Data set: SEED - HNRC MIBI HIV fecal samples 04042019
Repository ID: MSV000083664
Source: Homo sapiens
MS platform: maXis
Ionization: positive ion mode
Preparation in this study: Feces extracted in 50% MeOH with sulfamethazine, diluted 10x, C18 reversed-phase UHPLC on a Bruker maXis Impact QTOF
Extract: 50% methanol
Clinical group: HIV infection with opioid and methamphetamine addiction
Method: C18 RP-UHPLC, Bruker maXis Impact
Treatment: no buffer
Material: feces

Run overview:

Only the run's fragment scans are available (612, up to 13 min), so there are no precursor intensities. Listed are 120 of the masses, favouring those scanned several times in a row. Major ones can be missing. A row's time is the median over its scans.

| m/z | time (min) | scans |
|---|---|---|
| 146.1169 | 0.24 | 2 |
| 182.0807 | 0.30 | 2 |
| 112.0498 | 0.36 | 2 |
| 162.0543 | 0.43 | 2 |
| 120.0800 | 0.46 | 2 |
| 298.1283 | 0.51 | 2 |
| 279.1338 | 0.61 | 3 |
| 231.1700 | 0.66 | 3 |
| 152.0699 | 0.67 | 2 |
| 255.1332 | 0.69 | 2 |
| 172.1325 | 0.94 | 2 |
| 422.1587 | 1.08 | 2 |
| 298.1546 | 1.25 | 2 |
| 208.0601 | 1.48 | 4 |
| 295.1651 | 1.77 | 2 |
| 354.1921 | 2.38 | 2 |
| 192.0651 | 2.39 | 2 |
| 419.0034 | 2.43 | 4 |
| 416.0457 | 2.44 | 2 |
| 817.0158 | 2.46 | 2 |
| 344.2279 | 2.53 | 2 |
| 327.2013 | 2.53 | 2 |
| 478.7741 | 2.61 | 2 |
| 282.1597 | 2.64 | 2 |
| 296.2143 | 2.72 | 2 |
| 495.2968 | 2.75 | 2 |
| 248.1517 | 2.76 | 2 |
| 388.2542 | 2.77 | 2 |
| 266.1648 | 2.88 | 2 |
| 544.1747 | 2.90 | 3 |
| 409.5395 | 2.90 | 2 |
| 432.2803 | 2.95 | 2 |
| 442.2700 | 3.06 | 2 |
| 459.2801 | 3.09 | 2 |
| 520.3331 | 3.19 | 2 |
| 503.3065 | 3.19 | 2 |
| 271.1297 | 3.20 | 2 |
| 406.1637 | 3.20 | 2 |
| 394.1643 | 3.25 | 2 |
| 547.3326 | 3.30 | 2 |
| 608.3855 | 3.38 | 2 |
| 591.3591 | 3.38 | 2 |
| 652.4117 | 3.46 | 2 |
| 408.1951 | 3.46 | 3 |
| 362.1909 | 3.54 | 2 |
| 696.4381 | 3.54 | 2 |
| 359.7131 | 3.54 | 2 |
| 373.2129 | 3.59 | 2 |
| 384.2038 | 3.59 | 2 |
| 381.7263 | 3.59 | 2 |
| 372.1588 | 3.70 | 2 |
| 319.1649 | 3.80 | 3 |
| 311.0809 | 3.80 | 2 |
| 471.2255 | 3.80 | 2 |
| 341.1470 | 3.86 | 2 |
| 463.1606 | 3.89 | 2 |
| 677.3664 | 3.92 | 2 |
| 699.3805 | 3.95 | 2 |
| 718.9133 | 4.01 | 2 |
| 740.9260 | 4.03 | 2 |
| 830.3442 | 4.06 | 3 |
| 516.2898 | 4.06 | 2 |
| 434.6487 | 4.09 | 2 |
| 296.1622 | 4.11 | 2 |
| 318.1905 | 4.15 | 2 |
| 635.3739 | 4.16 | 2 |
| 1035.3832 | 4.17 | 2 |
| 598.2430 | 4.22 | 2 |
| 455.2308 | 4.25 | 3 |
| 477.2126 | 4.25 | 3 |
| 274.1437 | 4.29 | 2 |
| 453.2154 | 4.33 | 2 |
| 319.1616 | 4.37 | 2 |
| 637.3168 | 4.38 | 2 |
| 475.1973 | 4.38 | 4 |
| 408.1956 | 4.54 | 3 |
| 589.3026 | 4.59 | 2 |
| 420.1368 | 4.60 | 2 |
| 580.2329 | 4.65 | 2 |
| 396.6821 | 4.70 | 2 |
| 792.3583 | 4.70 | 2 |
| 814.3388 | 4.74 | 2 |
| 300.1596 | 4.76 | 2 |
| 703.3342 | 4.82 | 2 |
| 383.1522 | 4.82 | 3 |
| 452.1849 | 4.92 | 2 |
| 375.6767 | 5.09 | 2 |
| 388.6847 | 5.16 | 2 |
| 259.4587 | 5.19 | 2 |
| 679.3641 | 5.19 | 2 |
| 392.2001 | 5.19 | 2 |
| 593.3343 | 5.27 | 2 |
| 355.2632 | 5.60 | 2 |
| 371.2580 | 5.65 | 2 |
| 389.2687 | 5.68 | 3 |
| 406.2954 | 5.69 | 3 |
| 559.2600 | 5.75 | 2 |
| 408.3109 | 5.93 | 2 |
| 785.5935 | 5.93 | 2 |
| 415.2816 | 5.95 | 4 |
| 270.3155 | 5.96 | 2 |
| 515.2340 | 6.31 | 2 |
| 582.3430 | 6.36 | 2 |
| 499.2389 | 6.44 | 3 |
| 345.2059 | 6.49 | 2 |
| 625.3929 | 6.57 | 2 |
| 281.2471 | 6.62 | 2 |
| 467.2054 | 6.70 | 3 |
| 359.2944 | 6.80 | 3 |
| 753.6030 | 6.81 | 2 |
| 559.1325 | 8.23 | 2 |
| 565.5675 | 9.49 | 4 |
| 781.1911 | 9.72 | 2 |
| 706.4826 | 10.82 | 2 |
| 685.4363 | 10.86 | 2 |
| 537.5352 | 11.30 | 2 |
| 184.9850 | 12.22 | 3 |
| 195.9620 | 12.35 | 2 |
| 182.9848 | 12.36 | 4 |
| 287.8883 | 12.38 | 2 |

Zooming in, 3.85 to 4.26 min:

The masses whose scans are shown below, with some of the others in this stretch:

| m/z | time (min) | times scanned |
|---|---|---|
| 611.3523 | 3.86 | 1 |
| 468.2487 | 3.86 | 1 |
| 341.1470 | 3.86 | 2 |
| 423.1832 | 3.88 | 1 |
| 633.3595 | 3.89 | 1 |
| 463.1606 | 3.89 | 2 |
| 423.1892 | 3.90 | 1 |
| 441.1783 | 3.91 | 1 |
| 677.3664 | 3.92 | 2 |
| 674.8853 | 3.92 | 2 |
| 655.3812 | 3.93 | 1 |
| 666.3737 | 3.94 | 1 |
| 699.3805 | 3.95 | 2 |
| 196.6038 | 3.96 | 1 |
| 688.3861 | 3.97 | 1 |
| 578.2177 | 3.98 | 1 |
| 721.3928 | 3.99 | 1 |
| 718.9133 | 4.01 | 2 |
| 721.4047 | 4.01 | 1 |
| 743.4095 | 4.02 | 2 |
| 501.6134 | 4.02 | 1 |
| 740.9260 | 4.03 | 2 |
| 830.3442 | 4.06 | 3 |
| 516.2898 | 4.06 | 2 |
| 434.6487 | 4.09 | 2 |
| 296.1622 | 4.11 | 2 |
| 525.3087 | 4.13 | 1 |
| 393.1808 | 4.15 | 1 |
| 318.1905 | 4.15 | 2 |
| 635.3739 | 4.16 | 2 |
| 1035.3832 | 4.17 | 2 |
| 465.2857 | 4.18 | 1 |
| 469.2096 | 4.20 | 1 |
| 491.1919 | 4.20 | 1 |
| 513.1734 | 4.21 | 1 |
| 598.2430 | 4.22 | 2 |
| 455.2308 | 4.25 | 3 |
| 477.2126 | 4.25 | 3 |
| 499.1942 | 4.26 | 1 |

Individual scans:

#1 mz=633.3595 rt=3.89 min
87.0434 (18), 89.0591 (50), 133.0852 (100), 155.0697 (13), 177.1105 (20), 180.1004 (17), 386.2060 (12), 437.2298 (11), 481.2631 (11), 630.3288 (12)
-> Best ion formula, uncertain: C35H49N6O3S+. Another ion of the same compound would help confirm this.
Annotated peaks: 180.1004: C10H14NO2+; 87.0434: C4H7O2+

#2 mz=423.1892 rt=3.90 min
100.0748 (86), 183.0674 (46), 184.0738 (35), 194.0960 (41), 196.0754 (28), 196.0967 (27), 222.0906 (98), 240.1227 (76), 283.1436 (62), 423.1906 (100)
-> Level 3: related to the [M+H]+ ion of Carvedilol, COc1ccccc1OCCNCC(O)COc1cccc2[nH]c3ccccc3c12, with +O (+15.9949 Da). 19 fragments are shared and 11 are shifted. Likely C24H26N2O5, observed as [M+H]+. The scaffold is a hypothesis.
Annotated peaks: 423.1906: C24H27N2O5+ precursor; 283.1436: C17H19N2O2+; 240.1227: C12H18NO4+; 222.0906: C15H12NO+; 196.0967: C10H14NO3+; 196.0754: C13H10NO+; 194.0960: C14H12N+; 183.0674: C12H9NO+•; 100.0748: C5H10NO+

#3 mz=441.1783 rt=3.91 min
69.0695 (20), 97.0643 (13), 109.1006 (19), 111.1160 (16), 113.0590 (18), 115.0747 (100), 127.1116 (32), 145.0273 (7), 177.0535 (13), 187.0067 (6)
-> Fragments with one fitting formula: 127.1116 C8H15O+, 111.1160 C8H15+, 109.1006 C8H13+, 69.0695 C5H9+. No confident formula. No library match.

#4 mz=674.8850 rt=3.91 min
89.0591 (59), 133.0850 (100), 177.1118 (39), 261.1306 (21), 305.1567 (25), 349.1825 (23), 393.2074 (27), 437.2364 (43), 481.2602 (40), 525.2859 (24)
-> Fragments with one fitting formula: 89.0591 C4H9O2+. Commonly read as 89.0591 (polyethylene glycol unit), though other structures fit. No confident formula. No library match.

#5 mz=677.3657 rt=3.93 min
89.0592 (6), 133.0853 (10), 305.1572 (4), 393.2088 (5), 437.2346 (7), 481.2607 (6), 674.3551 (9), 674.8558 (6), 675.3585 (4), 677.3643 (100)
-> Fragments with one fitting formula: 89.0592 C4H9O2+. Commonly read as 89.0592 (polyethylene glycol unit), though other structures fit. No confident formula. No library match.

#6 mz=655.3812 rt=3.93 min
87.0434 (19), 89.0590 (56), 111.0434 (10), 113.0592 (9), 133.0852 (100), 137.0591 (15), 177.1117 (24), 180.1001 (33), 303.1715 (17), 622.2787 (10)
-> Fragments with one fitting formula: 89.0590 C4H9O2+, 87.0434 C4H7O2+. Commonly read as 89.0590 (polyethylene glycol unit), though other structures fit. No confident formula. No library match.

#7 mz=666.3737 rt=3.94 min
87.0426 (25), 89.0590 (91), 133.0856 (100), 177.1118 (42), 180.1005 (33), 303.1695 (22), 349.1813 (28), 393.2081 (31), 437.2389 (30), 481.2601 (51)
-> Fragments with one fitting formula: 133.0856 C6H13O3+, 89.0590 C4H9O2+. Commonly read as 133.0856 (polyethylene glycol unit), 89.0590 (polyethylene glycol unit), though other structures fit. No confident formula. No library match.

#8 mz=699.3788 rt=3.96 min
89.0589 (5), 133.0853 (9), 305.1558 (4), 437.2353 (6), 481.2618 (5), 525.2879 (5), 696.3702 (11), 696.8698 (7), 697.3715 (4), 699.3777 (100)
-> Fragments with one fitting formula: 89.0589 C4H9O2+. Commonly read as 89.0589 (polyethylene glycol unit), though other structures fit. No confident formula. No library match.

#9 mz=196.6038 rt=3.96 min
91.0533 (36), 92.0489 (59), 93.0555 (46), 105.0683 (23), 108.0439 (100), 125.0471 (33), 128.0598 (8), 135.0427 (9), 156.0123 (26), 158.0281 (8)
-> No confident formula. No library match.

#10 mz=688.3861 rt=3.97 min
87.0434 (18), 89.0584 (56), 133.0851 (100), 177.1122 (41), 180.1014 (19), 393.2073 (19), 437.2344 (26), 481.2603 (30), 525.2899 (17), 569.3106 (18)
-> Fragments with one fitting formula: 87.0434 C4H7O2+. No confident formula. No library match.

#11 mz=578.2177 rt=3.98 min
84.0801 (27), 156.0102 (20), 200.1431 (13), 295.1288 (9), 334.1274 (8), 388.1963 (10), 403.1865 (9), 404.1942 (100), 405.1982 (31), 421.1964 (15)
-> C25H30F2N7O7+ fits the precursor's mass; [M+H]+ of C25H29F2N7O7. Structure not assigned.
Annotated peaks: 84.0801: C5H10N+

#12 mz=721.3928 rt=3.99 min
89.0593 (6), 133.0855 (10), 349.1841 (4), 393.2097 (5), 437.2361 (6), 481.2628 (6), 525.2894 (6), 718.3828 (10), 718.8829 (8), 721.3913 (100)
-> Best ion formula, uncertain: C43H53N4O6+. A better scan would help confirm this.
Annotated peaks: 525.2894: C37H37N2O+; 481.2628: C35H33N2+; 437.2361: C21H33N4O6+; 393.2097: C19H29N4O5+; 349.1841: C17H25N4O4+

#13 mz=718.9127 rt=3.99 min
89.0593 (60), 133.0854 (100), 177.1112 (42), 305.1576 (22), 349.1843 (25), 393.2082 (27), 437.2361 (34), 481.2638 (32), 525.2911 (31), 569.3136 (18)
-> Fragments with one fitting formula: 133.0854 C6H13O3+, 89.0593 C4H9O2+. Commonly read as 133.0854 (polyethylene glycol unit), 89.0593 (polyethylene glycol unit), though other structures fit. No confident formula. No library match.

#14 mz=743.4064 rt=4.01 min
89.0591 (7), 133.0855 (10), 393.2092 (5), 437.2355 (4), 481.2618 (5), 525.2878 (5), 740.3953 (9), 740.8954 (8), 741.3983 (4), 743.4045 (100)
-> Fragments with one fitting formula: 133.0855 C6H13O3+, 89.0591 C4H9O2+. Commonly read as 133.0855 (polyethylene glycol unit), 89.0591 (polyethylene glycol unit), though other structures fit. No confident formula. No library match.

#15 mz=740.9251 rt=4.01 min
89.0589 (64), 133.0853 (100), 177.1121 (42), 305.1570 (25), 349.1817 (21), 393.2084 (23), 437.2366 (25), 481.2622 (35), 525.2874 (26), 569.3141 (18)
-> Fragments with one fitting formula: 89.0589 C4H9O2+. Commonly read as 89.0589 (polyethylene glycol unit), though other structures fit. No confident formula. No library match.

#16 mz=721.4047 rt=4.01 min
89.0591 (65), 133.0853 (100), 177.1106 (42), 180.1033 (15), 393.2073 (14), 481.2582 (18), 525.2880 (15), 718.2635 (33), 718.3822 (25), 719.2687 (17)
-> Fragments with one fitting formula: 89.0591 C4H9O2+. Commonly read as 89.0591 (polyethylene glycol unit), though other structures fit. No confident formula. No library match.

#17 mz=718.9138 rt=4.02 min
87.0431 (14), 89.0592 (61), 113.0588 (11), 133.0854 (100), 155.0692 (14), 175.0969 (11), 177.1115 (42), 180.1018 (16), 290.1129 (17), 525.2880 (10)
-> Fragments with one fitting formula: 133.0854 C6H13O3+, 89.0592 C4H9O2+, 87.0431 C4H7O2+. Commonly read as 133.0854 (polyethylene glycol unit), 89.0592 (polyethylene glycol unit), though other structures fit. No confident formula. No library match.

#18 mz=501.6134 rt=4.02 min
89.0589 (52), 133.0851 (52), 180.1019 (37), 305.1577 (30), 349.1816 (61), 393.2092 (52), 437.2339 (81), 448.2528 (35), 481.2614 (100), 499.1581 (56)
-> Fragments with one fitting formula: 89.0589 C4H9O2+. Commonly read as 89.0589 (polyethylene glycol unit), though other structures fit. No confident formula. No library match.

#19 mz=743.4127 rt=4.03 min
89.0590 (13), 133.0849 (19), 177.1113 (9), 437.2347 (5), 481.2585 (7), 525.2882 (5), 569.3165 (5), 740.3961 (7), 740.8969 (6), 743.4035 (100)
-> Fragments with one fitting formula: 89.0590 C4H9O2+. Commonly read as 89.0590 (polyethylene glycol unit), though other structures fit. No confident formula. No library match.

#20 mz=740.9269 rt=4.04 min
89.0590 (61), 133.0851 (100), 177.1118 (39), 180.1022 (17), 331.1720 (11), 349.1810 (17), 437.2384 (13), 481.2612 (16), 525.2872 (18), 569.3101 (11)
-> Fragments with one fitting formula: 89.0590 C4H9O2+. Commonly read as 89.0590 (polyethylene glycol unit), though other structures fit. No confident formula. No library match.

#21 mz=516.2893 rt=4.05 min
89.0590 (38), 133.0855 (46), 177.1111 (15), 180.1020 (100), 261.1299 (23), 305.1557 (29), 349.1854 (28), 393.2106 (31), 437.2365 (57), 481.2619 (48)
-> Fragments with one fitting formula: 133.0855 C6H13O3+, 89.0590 C4H9O2+. Commonly read as 133.0855 (polyethylene glycol unit), 89.0590 (polyethylene glycol unit), though other structures fit. No confident formula. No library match.

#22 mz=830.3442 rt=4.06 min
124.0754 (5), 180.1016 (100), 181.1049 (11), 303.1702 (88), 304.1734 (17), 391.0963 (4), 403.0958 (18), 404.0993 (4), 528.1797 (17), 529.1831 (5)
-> Best ion formula, uncertain: C40H56N5O10S2+. Another ion of the same compound would help confirm this.
Annotated peaks: 303.1702: C17H23N2O3+; 180.1016: C10H14NO2+; 124.0754: C7H10NO+

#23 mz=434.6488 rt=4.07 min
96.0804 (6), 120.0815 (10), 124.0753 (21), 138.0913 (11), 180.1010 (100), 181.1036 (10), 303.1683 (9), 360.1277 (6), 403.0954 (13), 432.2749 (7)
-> Fragments with one fitting formula: 138.0913 C8H12NO+, 124.0753 C7H10NO+, 96.0804 C6H10N+. No confident formula. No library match.

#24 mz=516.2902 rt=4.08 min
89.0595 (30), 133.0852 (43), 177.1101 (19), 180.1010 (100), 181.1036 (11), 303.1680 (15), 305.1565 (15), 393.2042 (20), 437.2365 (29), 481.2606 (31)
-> Fragments with one fitting formula: 89.0595 C4H9O2+. Commonly read as 89.0595 (polyethylene glycol unit), though other structures fit. No confident formula. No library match.

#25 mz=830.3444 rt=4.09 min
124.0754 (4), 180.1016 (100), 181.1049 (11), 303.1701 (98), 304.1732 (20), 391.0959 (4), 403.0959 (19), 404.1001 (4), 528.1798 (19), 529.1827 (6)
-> Best ion formula, uncertain: C40H56N5O10S2+. Another ion of the same compound would help confirm this.
Annotated peaks: 303.1701: C17H23N2O3+; 180.1016: C10H14NO2+; 124.0754: C7H10NO+

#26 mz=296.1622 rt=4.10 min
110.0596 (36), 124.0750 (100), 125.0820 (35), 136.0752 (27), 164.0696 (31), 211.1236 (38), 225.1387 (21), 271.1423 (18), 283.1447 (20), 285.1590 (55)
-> Fragments with one fitting formula: 136.0752 C8H10NO+, 110.0596 C6H8NO+. Commonly read as 136.0752 (tyrosine immonium), though other structures fit. No confident formula. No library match.

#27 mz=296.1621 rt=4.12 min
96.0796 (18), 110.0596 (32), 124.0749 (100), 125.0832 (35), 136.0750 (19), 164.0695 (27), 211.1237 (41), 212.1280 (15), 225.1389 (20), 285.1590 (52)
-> Fragments with one fitting formula: 110.0596 C6H8NO+, 96.0796 C6H10N+. No confident formula. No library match.

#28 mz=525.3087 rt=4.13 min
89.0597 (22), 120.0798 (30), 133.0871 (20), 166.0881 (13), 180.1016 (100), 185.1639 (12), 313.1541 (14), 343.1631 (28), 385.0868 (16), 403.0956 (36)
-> Fragments with one fitting formula: 120.0798 C8H10N+, 89.0597 C4H9O2+. Commonly read as 120.0798 (phenylalanine immonium), 89.0597 (polyethylene glycol unit), though other structures fit. No confident formula. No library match.

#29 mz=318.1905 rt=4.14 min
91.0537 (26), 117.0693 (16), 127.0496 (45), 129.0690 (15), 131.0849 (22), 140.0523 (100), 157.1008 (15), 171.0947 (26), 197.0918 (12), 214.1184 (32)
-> Fragments with one fitting formula: 127.0496 C5H7N2O2+, 117.0693 C9H9+, 91.0537 C7H7+. Commonly read as 91.0537 (benzyl or tropylium), though other structures fit. No confident formula. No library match.

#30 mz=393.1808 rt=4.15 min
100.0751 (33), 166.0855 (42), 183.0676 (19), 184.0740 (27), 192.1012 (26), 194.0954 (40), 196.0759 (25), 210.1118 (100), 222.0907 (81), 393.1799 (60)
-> Tentatively Oc1ccccc1OCCNCC(O)COc1cccc2[nH]c3ccccc3c12 (C23H24N2O4, [M+H]+). Likely class: Indoles and derivatives.
Structure candidates for C23H24N2O4 [M+H]+, most likely first: Oc1ccccc1OCCNCC(O)COc1cccc2[nH]c3ccccc3c12 (0.69); not listed (0.31)
Annotated peaks: 393.1799: C23H25N2O4+ precursor; 222.0907: C15H12NO+; 210.1118: C11H16NO3+; 196.0759: C13H10NO+; 194.0954: C14H12N+; 192.1012: C11H14NO2+; 183.0676: C12H9NO+•; 166.0855: C9H12NO2+; 100.0751: C5H10NO+

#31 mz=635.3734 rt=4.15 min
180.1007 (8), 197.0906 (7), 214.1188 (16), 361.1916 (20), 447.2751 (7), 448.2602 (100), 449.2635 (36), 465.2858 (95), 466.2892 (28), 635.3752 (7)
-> [M+H]+ of C35H50N6O3S, probably CC(C)c1nc(CN(C)C(=O)NC(CCN2CCOCC2)C(=O)NC(CCC(N)Cc2ccccc2)Cc2ccccc2)cs1. Likely class: Carboxylic acids and derivatives.
Structure candidates for C35H50N6O3S [M+H]+, most likely first: CC(C)c1nc(CN(C)C(=O)NC(CCN2CCOCC2)C(=O)NC(CCC(N)Cc2ccccc2)Cc2ccccc2)cs1 (0.77); not listed (0.23)
Annotated peaks: 635.3752: C35H51N6O3S+ precursor; 214.1188: C9H16N3O3+; 197.0906: C9H13N2O3+; 180.1007: C10H14NO2+

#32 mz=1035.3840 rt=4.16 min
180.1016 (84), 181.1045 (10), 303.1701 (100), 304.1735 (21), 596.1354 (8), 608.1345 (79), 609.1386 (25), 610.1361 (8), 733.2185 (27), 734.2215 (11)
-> Best ion formula, uncertain: C44H60N12NaO12S2+. Another ion of the same compound would help confirm this.

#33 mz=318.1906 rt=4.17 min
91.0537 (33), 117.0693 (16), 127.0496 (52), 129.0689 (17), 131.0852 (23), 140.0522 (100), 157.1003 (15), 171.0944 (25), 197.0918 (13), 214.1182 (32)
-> Fragments with one fitting formula: 127.0496 C5H7N2O2+, 117.0693 C9H9+, 91.0537 C7H7+. Commonly read as 91.0537 (benzyl or tropylium), though other structures fit. No confident formula. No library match.

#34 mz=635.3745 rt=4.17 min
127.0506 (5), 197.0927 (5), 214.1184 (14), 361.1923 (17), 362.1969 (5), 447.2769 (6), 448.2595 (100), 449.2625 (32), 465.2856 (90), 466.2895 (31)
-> [M+H]+ of C35H50N6O3S, probably CC(C)c1nc(CN(C)C(=O)NC(CCN2CCOCC2)C(=O)NC(CCC(N)Cc2ccccc2)Cc2ccccc2)cs1. Likely class: Carboxylic acids and derivatives.
Structure candidates for C35H50N6O3S [M+H]+, most likely first: CC(C)c1nc(CN(C)C(=O)NC(CCN2CCOCC2)C(=O)NC(CCC(N)Cc2ccccc2)Cc2ccccc2)cs1 (0.77); not listed (0.23)
Annotated peaks: 361.1923: C20H29N2O2S+; 214.1184: C9H16N3O3+; 127.0506: C5H7N2O2+

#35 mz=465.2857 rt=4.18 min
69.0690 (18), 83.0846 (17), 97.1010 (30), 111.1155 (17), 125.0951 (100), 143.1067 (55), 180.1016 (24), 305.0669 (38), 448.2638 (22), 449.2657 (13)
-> Best ion formula, uncertain: C27H37N4O3+.
Annotated peaks: 449.2657: C27H35N3O3+•; 180.1016: C10H14NO2+; 143.1067: C8H15O2+; 125.0951: C8H13O+; 111.1155: C8H15+; 97.1010: C7H13+; 83.0846: C6H11+; 69.0690: C5H9+

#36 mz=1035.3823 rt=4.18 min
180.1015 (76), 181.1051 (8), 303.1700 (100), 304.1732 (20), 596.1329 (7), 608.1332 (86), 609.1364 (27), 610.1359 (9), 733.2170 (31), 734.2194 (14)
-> Best ion formula, uncertain: C44H60N12NaO12S2+. Another ion of the same compound would help confirm this.

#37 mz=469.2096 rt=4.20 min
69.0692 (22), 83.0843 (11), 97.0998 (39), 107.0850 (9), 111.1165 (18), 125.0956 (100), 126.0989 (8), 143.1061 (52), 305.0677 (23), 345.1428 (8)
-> Fragments with one fitting formula: 143.1061 C8H15O2+, 125.0956 C8H13O+, 111.1165 C8H15+, 107.0850 C8H11+, 83.0843 C6H11+, 69.0692 C5H9+. No confident formula. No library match.

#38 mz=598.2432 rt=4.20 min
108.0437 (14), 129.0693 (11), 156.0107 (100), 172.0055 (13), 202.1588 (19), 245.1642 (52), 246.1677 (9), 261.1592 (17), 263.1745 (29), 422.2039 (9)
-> Fragments with one fitting formula: 129.0693 C10H9+. No confident formula. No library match.

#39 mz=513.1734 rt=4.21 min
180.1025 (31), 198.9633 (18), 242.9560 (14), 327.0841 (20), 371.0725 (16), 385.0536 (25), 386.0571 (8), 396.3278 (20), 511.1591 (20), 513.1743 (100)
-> No confident formula. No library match.

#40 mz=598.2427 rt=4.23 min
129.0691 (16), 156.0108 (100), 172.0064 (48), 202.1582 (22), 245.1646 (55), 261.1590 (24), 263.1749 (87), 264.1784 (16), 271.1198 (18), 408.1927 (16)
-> Fragments with one fitting formula: 129.0691 C10H9+. No confident formula. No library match.

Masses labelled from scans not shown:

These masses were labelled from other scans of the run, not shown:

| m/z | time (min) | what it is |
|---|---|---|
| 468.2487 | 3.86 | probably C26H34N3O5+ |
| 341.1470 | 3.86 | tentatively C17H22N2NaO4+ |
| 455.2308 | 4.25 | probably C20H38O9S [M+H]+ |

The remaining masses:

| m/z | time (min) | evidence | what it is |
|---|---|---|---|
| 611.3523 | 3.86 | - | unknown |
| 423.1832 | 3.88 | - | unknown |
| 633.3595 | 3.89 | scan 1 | tentatively C35H49N6O3S+ |
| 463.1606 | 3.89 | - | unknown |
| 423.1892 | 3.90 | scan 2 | probably C24H26N2O5 [M+H]+ |
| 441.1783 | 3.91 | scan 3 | unknown |
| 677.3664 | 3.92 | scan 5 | unknown |
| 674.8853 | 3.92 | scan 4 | unknown |
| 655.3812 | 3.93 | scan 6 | unknown |
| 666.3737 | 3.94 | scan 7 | unknown |
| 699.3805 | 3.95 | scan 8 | unknown |
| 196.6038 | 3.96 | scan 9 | unknown |
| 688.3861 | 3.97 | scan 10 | unknown |
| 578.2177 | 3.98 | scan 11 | probably C25H29F2N7O7 [M+H]+ |
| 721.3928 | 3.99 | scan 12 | tentatively C43H53N4O6+ |
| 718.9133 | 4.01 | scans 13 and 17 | unknown |
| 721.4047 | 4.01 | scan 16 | unknown |
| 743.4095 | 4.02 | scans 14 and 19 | unknown |
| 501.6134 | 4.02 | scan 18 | unknown |
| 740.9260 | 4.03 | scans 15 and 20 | unknown |
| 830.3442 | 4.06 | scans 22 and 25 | tentatively C40H56N5O10S2+ |
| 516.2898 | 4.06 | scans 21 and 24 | unknown |
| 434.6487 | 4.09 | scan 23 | unknown |
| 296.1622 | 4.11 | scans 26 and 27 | unknown |
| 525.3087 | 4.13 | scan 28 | unknown |
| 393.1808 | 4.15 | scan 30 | tentatively Oc1ccccc1OCCNCC(O)COc1cccc2[nH]c3ccccc3c12, C23H24N2O4 [M+H]+ |
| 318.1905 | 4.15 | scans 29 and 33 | unknown |
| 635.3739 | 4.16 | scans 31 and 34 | likely CC(C)c1nc(CN(C)C(=O)NC(CCN2CCOCC2)C(=O)NC(CCC(N)Cc2ccccc2)Cc2ccccc2)cs1, C35H50N6O3S [M+H]+ |
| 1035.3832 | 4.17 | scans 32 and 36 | tentatively C44H60N12NaO12S2+ |
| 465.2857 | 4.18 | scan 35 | tentatively C27H37N4O3+ |
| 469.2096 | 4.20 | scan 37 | unknown |
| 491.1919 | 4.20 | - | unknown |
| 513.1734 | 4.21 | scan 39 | unknown |
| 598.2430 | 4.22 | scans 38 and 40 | unknown |
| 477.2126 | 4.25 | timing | probably [M+Na]+ of the molecule that gives 455.2308 (C20H38O9S) |
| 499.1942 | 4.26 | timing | probably [M+2Na-H]+ of the molecule that gives 455.2308 (C20H38O9S) |

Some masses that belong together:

- At 4.25 min, 3 masses probably come from one molecule, C20H38O9S: 455.2308 [M+H]+, 477.2126 [M+Na]+ and 499.1942 [M+2Na-H]+.